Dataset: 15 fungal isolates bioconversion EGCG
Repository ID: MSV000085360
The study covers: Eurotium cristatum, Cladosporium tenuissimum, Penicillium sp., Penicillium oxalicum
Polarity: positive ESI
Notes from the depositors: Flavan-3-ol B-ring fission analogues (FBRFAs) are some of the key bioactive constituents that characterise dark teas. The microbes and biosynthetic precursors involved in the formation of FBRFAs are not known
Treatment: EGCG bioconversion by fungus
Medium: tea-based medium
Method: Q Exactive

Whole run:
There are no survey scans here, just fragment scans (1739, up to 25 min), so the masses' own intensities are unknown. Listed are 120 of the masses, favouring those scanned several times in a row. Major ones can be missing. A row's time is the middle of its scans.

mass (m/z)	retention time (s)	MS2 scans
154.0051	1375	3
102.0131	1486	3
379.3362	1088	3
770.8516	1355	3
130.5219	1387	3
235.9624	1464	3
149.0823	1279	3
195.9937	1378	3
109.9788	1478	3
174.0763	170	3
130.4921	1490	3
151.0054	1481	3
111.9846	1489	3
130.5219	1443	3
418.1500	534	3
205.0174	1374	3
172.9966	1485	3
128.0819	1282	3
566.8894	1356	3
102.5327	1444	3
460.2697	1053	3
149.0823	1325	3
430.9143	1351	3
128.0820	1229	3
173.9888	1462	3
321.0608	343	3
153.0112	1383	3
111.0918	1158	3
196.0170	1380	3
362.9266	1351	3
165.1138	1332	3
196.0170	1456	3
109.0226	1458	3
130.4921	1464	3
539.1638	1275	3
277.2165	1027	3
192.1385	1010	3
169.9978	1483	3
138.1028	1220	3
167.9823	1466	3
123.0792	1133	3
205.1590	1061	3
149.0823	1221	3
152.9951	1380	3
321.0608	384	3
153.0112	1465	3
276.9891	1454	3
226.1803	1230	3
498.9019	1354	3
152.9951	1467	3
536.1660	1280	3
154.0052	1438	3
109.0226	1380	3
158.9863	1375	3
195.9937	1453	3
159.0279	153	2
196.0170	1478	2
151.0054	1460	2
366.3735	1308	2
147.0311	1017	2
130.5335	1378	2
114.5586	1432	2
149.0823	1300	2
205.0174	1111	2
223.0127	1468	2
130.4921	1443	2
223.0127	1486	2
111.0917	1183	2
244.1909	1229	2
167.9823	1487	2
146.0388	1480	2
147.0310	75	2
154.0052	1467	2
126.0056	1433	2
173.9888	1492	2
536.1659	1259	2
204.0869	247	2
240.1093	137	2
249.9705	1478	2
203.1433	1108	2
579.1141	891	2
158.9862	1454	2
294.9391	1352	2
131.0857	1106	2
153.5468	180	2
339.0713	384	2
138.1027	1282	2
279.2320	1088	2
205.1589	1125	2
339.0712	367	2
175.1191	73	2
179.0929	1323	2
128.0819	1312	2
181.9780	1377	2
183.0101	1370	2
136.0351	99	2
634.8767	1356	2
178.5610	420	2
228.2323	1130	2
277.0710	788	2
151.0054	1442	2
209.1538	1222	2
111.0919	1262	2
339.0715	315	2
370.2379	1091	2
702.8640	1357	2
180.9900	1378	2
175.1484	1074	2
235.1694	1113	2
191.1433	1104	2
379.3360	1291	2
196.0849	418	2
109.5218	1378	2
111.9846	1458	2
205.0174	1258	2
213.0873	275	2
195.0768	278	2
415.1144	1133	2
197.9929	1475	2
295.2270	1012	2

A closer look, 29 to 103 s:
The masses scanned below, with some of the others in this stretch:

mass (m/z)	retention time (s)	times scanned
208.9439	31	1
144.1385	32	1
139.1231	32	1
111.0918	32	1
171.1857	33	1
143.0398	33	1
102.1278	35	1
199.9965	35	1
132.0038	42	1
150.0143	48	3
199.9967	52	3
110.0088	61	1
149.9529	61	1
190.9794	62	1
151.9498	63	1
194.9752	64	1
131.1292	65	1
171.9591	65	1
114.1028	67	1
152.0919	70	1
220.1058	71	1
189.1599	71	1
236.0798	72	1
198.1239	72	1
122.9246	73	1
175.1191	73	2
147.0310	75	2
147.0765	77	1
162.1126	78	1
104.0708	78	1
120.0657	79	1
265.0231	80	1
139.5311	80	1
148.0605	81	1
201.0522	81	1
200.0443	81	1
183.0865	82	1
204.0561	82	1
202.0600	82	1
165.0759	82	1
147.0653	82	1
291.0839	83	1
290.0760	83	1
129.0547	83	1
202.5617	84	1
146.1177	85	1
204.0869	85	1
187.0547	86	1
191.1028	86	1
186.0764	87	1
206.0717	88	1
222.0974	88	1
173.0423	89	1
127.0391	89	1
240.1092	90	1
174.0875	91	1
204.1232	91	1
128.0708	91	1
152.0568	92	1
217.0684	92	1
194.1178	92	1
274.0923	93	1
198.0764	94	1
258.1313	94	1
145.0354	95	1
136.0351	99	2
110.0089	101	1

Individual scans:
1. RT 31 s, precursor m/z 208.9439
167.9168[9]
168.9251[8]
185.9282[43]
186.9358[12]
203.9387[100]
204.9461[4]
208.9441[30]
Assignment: Likely inorganic or metal-containing ion. (p = 0.80)

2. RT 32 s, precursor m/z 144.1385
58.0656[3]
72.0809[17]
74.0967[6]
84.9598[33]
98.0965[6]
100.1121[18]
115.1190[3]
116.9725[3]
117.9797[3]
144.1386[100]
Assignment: Composition C8H18NO+; not identified further. (p = 0.98).
Annotated peaks: 58.0656 C3H8N+ loss of C5H10O | 72.0809 C4H10N+ loss of C4H8O | 74.0967 C4H12N+ loss of C4H6O | 98.0965 C6H12N+ loss of C2H6O | 100.1121 C6H14N+ loss of C2H4O | 144.1386 C8H18NO+ precursor
Chance of each structure for C8H17NO [M+H]+: 3-(diethylamino)butan-2-one, CCN(CC)C(C)C(C)=O (0.41) | other (0.59)

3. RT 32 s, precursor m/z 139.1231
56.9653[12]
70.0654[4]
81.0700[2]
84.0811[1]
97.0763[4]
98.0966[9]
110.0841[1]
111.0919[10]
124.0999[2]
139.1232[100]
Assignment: Composition C8H15N2+; not identified further. (p = 0.99).
Annotated peaks: 70.0654 C4H8N+ loss of C4H7N | 81.0700 C6H9+ loss of C2H6N2 | 84.0811 C5H10N+ loss of C3H5N | 97.0763 C5H9N2+ loss of C3H6 | 98.0966 C6H12N+ loss of C2H3N | 111.0919 C6H11N2+ loss of C2H4 | 139.1232 C8H15N2+ precursor

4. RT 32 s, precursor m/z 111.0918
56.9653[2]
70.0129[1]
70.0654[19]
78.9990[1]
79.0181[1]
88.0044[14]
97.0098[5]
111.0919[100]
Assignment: Best ion formula, uncertain: C6H11N2+.

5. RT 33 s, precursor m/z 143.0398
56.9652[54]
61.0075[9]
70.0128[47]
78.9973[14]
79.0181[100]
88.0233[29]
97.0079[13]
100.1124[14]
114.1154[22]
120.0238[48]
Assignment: No confident formula. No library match.

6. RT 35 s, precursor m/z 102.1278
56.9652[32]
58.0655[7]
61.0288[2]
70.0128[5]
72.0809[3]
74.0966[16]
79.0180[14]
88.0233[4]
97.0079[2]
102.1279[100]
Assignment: Best ion formula, uncertain: C6H16N+. This spectrum alone may not be enough to confirm it.

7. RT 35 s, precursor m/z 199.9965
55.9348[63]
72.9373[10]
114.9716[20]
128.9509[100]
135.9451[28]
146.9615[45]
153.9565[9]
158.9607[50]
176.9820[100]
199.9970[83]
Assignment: Likely inorganic or metal-containing ion. (p = 0.80)

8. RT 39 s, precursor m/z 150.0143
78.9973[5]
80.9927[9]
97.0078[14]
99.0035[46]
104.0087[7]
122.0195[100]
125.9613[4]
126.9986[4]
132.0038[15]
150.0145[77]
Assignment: Precursor loses H2O to 132.0038, CO to 122.0195. No confident formula. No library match.

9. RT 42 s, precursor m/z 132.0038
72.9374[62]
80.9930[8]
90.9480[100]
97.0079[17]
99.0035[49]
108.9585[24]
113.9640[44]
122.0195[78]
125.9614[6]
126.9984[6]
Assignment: Likely inorganic or metal-containing ion. (p = 0.80)

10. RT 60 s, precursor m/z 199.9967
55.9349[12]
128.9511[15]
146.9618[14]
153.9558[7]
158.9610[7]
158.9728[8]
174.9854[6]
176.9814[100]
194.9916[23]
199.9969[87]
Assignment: Likely inorganic or metal-containing ion. (p = 0.80)

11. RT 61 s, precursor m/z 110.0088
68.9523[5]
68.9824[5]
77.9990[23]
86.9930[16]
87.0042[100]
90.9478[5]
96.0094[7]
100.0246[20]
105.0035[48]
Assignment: Likely magnesium adduct ion: MgC3H4NO2+. (p = 0.67)

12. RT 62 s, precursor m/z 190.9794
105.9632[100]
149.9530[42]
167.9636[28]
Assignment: Likely inorganic or metal-containing ion. (p = 0.80)

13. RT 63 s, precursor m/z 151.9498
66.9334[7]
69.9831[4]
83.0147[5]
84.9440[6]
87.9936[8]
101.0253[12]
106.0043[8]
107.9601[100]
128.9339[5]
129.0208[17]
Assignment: Likely inorganic or metal-containing ion. (p = 0.80)

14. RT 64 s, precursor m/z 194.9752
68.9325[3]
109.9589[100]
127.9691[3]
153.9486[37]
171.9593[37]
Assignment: Likely inorganic or metal-containing ion. (p = 0.80)

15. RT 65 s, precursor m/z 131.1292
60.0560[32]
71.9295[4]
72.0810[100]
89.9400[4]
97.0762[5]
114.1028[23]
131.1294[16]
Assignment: [M+H]+ of C5H14N4: Agmatine, N=C(N)NCCCCN. (p = 0.95). Likely class: Organonitrogen compounds.
Annotated peaks: 72.0810 C4H10N+ loss of CH5N3 | 114.1028 C5H12N3+ loss of NH3 | 131.1294 C5H15N4+ precursor
Chance of each structure for C5H14N4 [M+H]+: Agmatine, N=C(N)NCCCCN (0.95) | other (0.05)

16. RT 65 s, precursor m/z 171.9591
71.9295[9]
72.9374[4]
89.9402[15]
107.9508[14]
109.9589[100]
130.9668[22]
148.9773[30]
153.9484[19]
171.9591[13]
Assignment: Likely inorganic or metal-containing ion. (p = 0.80)

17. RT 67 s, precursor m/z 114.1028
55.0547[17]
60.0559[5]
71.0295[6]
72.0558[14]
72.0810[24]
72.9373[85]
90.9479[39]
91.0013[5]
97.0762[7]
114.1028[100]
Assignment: Comes out with scan 15, and the two masses fit one molecule, C5H14N4, as [M+H]+ there and [M+H-NH3]+ here. That would make the ion C5H12N3+.

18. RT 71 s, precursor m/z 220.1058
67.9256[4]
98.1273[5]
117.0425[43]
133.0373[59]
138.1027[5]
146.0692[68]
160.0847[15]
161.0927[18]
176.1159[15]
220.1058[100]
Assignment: Tentatively Hercynine, C[N+](C)(C)C(Cc1cnc[nH]1)C(=O)[O-] (C9H15N3O2, [M+Na]+). (p = 0.57). Likely class: Carboxylic acids and derivatives.
Annotated peaks: 117.0425 C5H6N2Na+ | 133.0373 C5H6N2NaO+ loss of C4H9NO | 138.1027 C7H12N3+ loss of C2H3NaO2 | 146.0692 C6H9N3Na+ loss of C3H6O2 | 160.0847 C7H11N3Na+ loss of C2H4O2 | 176.1159 C8H15N3Na+ loss of CO2 | 220.1058 C9H15N3NaO2+ precursor
Chance of each structure for C9H15N3O2 [M+Na]+: Hercynine, C[N+](C)(C)C(Cc1cnc[nH]1)C(=O)[O-] (0.57) | other (0.43)

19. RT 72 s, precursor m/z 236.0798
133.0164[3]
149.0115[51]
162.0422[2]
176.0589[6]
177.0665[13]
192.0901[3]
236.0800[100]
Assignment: Elutes with scan 18, and together they fit one molecule, C9H15N3O2, as [M+Na]+ there and [M+K]+ here. Tentatively Hercynine, C[N+](C)(C)C(Cc1cnc[nH]1)C(=O)[O-] (C9H15N3O2, [M+K]+). This ion alone may not settle the call. (p = 0.65).
Annotated peaks: 133.0164 C5H6KN2+ | 149.0115 C5H6KN2O+ loss of C4H9NO | 176.0589 C7H11KN3+ loss of C2H4O2 | 192.0901 C8H15KN3+ loss of CO2 | 236.0800 C9H15KN3O2+ precursor

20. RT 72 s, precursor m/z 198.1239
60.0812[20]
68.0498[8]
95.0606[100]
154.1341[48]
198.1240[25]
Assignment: Elutes with scan 18, and together they fit one molecule, C9H15N3O2, as [M+Na]+ there and [M+H]+ here. Likely Hercynine, C[N+](C)(C)C(Cc1cnc[nH]1)C(=O)[O-] (C9H15N3O2, [M+H]+). (p = 0.71).
Annotated peaks: 60.0812 C3H10N+ protonated trimethylamine | 68.0498 C4H6N+ | 95.0606 C5H7N2+ | 154.1341 C8H16N3+ loss of CO2 | 198.1240 C9H16N3O2+ precursor
Chance of each structure for C9H15N3O2 [M+H]+: Hercynine, C[N+](C)(C)C(Cc1cnc[nH]1)C(=O)[O-] (0.71) | other (0.29)

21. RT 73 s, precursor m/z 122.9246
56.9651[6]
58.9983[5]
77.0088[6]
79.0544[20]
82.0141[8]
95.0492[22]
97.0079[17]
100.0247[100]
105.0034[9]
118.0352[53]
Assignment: No confident formula. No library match.

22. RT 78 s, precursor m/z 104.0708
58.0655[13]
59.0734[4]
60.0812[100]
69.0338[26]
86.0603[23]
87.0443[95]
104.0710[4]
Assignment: Tentatively gamma-Aminobutyric acid, NCCCC(=O)O (C4H9NO2, [M+H]+). (p = 0.58).
Annotated peaks: 58.0655 C3H8N+ loss of CH2O2 | 60.0812 C3H10N+ loss of CO2 | 69.0338 C4H5O+ loss of H2O + NH3 | 86.0603 C4H8NO+ loss of H2O | 87.0443 C4H7O2+ loss of NH3 | 104.0710 C4H10NO2+ precursor
Chance of each structure for C4H9NO2 [M+H]+: gamma-Aminobutyric acid, NCCCC(=O)O (0.58) | 3-Aminobutanoic acid, CC(N)CC(=O)O (0.04) | other (0.38)

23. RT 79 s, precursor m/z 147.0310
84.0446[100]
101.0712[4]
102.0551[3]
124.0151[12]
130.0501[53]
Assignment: Small ions: 84.0446 C4H6NO+. Possible markers: 84.0446 (glutamate or glutamine fragment). No confident formula. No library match.

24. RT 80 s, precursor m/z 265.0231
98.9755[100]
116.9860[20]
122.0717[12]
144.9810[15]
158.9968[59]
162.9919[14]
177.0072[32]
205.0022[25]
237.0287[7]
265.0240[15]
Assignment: Likely calcium adduct ion: CaC7H13O8+. (p = 0.92)

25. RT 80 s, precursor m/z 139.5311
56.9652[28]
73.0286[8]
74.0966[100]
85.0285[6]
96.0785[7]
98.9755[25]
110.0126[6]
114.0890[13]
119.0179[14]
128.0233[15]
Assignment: No confident formula. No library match.

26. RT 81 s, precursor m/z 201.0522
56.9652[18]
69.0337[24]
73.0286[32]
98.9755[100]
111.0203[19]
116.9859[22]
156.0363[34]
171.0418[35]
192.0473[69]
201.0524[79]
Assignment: Likely calcium adduct ion: CaC4H14N2O3Na+. (p = 0.50)

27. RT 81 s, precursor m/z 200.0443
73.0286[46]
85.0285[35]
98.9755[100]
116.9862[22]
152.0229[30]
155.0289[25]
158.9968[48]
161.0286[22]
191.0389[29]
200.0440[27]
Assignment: Likely calcium adduct ion: CaC4H13N2O3Na+. (p = 0.63)

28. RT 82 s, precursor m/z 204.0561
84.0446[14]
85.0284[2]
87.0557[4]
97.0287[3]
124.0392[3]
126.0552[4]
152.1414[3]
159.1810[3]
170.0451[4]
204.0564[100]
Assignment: Small ions: 126.0552 C6H8NO2+, 87.0557 C3H7N2O+. No confident formula. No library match.

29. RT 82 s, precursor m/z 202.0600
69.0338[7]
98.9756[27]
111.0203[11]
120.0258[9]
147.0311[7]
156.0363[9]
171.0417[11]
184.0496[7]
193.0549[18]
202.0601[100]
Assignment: Precursor loses H2O to 184.0496. Small ions: 69.0338 C4H5O+. No confident formula. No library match.

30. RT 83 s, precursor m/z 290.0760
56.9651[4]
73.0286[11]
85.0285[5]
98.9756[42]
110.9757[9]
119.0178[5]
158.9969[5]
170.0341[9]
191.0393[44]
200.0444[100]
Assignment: Small ions: 85.0285 C4H5O2+, 73.0286 C3H5O2+. No confident formula. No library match.

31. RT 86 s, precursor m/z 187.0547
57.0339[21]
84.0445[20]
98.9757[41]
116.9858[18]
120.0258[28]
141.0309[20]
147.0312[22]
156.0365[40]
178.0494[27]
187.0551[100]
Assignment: Small ions: 84.0445 C4H6NO+, 57.0339 C3H5O+. Possible markers: 84.0445 (glutamate or glutamine fragment). No confident formula. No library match.

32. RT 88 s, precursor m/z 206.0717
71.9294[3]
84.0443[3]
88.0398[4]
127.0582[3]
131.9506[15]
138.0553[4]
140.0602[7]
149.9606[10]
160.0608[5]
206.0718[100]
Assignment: No confident formula. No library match.

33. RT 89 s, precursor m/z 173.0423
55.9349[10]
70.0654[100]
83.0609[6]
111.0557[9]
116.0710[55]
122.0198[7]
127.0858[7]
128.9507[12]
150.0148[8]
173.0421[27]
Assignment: No confident formula. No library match.

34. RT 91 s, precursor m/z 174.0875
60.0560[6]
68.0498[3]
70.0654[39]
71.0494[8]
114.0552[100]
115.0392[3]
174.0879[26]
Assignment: Likely 2-oxoarginine, N=C(N)NCCCC(=O)C(=O)O (C6H11N3O3, [M+H]+). (p = 0.70). Likely class: Carboxylic acids and derivatives.
Annotated peaks: 70.0654 C4H8N+ | 71.0494 C4H7O+ | 114.0552 C5H8NO2+ loss of CH4N2O | 174.0879 C6H12N3O3+ precursor
Chance of each structure for C6H11N3O3 [M+H]+: 2-oxoarginine, N=C(N)NCCCC(=O)C(=O)O (0.70) | other (0.30)

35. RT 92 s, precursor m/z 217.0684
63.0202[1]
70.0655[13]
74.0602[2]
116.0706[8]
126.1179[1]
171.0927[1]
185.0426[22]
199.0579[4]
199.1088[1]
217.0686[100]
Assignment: Precursor loses H2O to 199.0579, CH4O to 185.0426. Small ions: 74.0602 C3H8NO+, 70.0655 C4H8N+. Possible markers: 70.0655 (proline immonium). No confident formula. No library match.

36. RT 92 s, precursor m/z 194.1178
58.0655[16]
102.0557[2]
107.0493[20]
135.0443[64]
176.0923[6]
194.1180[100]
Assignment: Tentatively (4-carboxyphenyl)methyl-trimethylazanium, C[N+](C)(C)Cc1ccc(C(=O)O)cc1 or a related isomer (C11H16NO2, [M]+). (p = 0.52).
Annotated peaks: 58.0655 C3H8N+ | 107.0493 C7H7O+ loss of C4H9NO | 135.0443 C8H7O2+ loss of C3H9N | 194.1180 C11H16NO2+ precursor
Chance of each structure for C11H16NO2 [M]+: (4-carboxyphenyl)methyl-trimethylazanium, C[N+](C)(C)Cc1ccc(C(=O)O)cc1 (0.34) | (3-carboxyphenyl)methyl-trimethylazanium, C[N+](C)(C)Cc1cccc(C(=O)O)c1 (0.06) | other (0.60)

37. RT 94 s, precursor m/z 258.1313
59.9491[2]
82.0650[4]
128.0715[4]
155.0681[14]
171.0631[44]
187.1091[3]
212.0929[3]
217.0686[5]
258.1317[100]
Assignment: Best ion formula, uncertain: C10H21NNaO5+. (p = 0.63).
Annotated peaks: 82.0650 C5H8N+ | 128.0715 C6H10NO2+ | 155.0681 C6H12NaO3+ | 171.0631 C6H12NaO4+ loss of C4H9NO | 258.1317 C10H21NNaO5+ precursor

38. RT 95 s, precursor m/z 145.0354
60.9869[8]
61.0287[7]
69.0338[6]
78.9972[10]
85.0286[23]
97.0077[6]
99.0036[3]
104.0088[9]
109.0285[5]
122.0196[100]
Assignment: Small ions: 85.0286 C4H5O2+, 69.0338 C4H5O+. No confident formula. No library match.

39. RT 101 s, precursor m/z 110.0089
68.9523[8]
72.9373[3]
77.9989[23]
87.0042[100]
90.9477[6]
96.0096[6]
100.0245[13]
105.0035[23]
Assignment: Likely magnesium adduct ion: MgC3H4NO2+. (p = 0.67)

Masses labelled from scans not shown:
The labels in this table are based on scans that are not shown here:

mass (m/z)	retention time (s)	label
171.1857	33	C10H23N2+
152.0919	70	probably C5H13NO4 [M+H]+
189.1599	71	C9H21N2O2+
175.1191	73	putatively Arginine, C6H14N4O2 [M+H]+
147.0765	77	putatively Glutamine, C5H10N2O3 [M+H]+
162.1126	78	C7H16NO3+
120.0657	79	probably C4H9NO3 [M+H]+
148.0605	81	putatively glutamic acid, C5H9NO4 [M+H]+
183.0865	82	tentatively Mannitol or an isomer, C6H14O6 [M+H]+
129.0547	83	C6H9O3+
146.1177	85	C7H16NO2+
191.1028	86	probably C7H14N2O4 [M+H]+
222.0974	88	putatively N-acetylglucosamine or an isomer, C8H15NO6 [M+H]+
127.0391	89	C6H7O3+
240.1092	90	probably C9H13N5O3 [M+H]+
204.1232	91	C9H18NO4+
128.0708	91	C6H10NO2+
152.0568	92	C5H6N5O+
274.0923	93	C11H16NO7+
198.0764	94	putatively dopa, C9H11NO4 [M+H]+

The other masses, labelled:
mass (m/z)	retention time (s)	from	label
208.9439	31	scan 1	probably an inorganic or metal-containing ion
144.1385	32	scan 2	C8H18NO+
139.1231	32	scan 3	C8H15N2+
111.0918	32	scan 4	tentatively C6H11N2+
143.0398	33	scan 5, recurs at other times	no label (perhaps background, or a peak's tail)
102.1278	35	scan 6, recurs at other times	tentatively C6H16N+ (perhaps background, or a peak's tail)
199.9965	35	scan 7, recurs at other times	probably an inorganic or metal-containing ion (perhaps background, or a peak's tail)
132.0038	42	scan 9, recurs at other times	probably an inorganic or metal-containing ion (perhaps background, or a peak's tail)
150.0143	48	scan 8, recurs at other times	no label (perhaps background, or a peak's tail)
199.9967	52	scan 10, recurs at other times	probably an inorganic or metal-containing ion (perhaps background, or a peak's tail)
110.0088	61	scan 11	probably a magnesium adduct ion
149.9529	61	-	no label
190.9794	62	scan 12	probably an inorganic or metal-containing ion
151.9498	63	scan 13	probably an inorganic or metal-containing ion
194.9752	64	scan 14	probably an inorganic or metal-containing ion
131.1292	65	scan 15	Agmatine, C5H14N4 [M+H]+
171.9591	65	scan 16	probably an inorganic or metal-containing ion
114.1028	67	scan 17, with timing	probably [M+H-NH3]+ of the molecule that gives 131.1292 (Agmatine)
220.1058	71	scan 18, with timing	probably [M+Na]+ of the molecule that gives 198.1239 (likely Hercynine)
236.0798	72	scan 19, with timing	probably [M+K]+ of the molecule that gives 198.1239 (likely Hercynine)
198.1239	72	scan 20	likely Hercynine, C9H15N3O2 [M+H]+
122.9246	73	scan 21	no label
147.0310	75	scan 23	no label
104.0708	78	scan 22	tentatively gamma-Aminobutyric acid, C4H9NO2 [M+H]+
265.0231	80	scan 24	probably a calcium adduct ion
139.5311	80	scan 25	no label
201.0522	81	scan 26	probably a calcium adduct ion
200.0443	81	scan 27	probably a calcium adduct ion
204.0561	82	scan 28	no label
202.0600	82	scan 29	no label
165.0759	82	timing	probably [M+H-H2O]+ of the molecule that gives 183.0865 (tentatively Mannitol or an isomer)
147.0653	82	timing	probably [M+H-2H2O]+ of the molecule that gives 183.0865 (tentatively Mannitol or an isomer)
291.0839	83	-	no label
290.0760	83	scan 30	no label
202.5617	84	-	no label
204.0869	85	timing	probably [M+H-H2O]+ of the molecule that gives 222.0974 (putatively N-acetylglucosamine or an isomer)
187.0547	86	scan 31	no label
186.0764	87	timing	probably [M+H-2H2O]+ of the molecule that gives 222.0974 (putatively N-acetylglucosamine or an isomer)
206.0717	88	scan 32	no label
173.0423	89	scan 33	no label
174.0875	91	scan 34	likely 2-oxoarginine, C6H11N3O3 [M+H]+
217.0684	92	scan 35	no label
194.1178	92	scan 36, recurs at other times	tentatively (4-carboxyphenyl)methyl-trimethylazanium or an isomer, C11H16NO2 [M]+, usually a lab contaminant (perhaps background, or a peak's tail)
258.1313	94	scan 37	tentatively C10H21NNaO5+
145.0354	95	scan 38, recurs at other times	no label (perhaps background, or a peak's tail)
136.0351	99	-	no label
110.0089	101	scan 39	probably a magnesium adduct ion

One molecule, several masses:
- At 65 s, 2 masses probably come from one molecule, Agmatine (C5H14N4): 131.1292 [M+H]+ and 114.1028 [M+H-NH3]+.
- At 72 s, 3 masses probably come from one molecule, likely Hercynine (C9H15N3O2): 198.1239 [M+H]+, 220.1058 [M+Na]+ and 236.0798 [M+K]+.
- At 82 s, 3 masses probably come from one molecule, tentatively Mannitol or an isomer (C6H14O6): 183.0865 [M+H]+, 165.0759 [M+H-H2O]+ and 147.0653 [M+H-2H2O]+.
- At 88 s, 3 masses probably come from one molecule, putatively N-acetylglucosamine or an isomer (C8H15NO6): 222.0974 [M+H]+, 204.0869 [M+H-H2O]+ and 186.0764 [M+H-2H2O]+.